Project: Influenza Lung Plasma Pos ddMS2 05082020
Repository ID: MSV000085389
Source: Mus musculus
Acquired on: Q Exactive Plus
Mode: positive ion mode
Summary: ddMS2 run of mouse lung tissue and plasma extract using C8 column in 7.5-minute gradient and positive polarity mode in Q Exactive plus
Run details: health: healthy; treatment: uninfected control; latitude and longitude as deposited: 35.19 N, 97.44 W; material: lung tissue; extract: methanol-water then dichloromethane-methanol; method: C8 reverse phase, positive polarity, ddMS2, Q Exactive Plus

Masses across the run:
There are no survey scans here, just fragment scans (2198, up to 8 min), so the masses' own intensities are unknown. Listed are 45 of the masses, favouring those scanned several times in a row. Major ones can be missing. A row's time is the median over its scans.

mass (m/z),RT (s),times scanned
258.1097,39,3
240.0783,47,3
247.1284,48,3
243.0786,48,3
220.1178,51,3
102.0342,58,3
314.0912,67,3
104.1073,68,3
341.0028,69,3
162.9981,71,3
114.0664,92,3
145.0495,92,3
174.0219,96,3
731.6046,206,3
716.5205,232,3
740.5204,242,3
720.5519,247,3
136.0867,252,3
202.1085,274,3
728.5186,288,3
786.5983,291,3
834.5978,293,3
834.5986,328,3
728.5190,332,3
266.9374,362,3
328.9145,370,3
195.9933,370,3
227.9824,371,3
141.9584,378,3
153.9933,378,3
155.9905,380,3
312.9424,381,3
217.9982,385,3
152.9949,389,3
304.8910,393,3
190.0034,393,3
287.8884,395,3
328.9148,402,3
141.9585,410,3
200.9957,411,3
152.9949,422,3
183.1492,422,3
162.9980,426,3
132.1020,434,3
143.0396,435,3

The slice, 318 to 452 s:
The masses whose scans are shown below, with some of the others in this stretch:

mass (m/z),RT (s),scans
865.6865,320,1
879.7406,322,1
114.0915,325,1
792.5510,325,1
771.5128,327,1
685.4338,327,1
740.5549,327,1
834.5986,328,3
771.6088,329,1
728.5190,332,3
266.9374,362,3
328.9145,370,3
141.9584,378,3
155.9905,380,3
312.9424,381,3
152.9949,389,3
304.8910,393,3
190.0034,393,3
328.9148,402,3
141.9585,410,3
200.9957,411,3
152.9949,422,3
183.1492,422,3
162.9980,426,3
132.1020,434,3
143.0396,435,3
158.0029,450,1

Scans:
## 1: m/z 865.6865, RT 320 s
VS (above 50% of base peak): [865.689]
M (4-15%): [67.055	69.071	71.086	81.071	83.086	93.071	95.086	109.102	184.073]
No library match. No confident formula. By mass alone: 109.102 C8H13+, 95.086 C7H11+, 93.071 C7H9+, 83.086 C6H11+, 81.071 C6H9+, 71.086 C5H11+, 69.071 C5H9+, 67.055 C5H7+.

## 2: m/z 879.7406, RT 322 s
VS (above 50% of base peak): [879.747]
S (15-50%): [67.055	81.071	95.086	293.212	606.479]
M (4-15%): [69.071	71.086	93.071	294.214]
Likely formula C55H100O6 ([M+Na]+, ion C55H100NaO6+). Class: Glycerolipids. This scan alone may not settle the call.
Assigned peaks: 879.747 C55H100NaO6+ (precursor) | 293.212 C18H29O3+ | 95.086 C7H11+ | 93.071 C7H9+ | 81.071 C6H9+ | 71.086 C5H11+ | 69.071 C5H9+ | 67.055 C5H7+

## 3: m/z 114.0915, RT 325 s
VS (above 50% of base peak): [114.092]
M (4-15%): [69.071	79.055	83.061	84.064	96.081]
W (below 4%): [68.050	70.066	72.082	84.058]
The ion is C6H12NO+.
Assigned peaks: 114.092 C6H12NO+ (precursor) | 96.081 C6H10N+ (loss of H2O) | 79.055 C6H7+ (loss of H2O + NH3) | 72.082 C4H10N+ (loss of C2H2O) | 70.066 C4H8N+ (loss of C2H4O) | 69.071 C5H9+ (loss of CH3NO) | 68.050 C4H6N+ (loss of C2H6O)

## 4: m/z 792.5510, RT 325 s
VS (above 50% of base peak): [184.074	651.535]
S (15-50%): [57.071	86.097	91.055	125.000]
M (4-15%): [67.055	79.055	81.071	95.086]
Best ion formula, uncertain: C45H79NO8P+. Class: Glycerophospholipids.
Assigned peaks: 184.074 C5H15NO4P+ | 125.000 C2H6O4P+ | 95.086 C7H11+ | 91.055 C7H7+ | 86.097 C5H12N+ | 81.071 C6H9+ | 79.055 C6H7+ | 67.055 C5H7+ | 57.071 C4H9+

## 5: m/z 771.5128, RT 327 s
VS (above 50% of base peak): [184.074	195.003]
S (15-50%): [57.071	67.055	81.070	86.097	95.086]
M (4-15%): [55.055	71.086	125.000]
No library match. No confident formula. By mass alone: 95.086 C7H11+, 86.097 C5H12N+, 81.070 C6H9+, 71.086 C5H11+, 67.055 C5H7+, 57.071 C4H9+, 55.055 C4H7+.

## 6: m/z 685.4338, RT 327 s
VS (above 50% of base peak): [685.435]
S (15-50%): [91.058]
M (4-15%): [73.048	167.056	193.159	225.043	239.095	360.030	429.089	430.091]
Likely siloxane background ion. This scan alone may not settle the call.

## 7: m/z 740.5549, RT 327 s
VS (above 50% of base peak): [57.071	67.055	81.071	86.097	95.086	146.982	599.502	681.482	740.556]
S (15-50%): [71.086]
Likely formula C40H80NO7P ([M+Na]+, ion C40H80NNaO7P+). Class: Glycerophospholipids.
Assigned peaks: 740.556 C40H80NNaO7P+ (precursor) | 146.982 C2H5NaO4P+ | 95.086 C7H11+ | 86.097 C5H12N+ | 81.071 C6H9+ | 71.086 C5H11+ | 67.055 C5H7+ | 57.071 C4H9+

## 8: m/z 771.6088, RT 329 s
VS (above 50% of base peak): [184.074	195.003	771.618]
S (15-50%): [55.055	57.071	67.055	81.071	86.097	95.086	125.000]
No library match. No confident formula. By mass alone: 95.086 C7H11+, 86.097 C5H12N+, 81.071 C6H9+, 67.055 C5H7+, 57.071 C4H9+, 55.055 C4H7+.

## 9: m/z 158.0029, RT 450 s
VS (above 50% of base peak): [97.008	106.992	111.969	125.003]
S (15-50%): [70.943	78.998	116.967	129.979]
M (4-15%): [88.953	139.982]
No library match. No confident formula.

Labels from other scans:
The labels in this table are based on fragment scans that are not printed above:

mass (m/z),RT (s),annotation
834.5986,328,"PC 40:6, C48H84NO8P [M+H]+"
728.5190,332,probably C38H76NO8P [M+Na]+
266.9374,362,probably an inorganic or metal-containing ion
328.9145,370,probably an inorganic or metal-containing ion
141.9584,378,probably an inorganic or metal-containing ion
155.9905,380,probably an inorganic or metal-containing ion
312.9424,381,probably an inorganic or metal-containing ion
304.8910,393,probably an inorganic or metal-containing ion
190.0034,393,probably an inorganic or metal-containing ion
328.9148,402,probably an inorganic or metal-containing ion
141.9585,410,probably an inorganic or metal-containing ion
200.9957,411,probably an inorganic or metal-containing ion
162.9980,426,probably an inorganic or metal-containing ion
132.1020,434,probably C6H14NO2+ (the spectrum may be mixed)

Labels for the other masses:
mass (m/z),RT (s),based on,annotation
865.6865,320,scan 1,not assigned
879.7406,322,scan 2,probably C55H100O6 [M+Na]+
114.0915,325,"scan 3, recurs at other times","C6H12NO+ (perhaps background, or a peak's tail)"
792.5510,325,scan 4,tentatively C45H79NO8P+
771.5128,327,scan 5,not assigned
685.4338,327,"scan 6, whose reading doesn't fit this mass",not assigned
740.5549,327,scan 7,probably C40H80NO7P [M+Na]+
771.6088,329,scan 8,not assigned
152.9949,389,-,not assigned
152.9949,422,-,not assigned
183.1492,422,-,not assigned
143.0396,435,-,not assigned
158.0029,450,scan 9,not assigned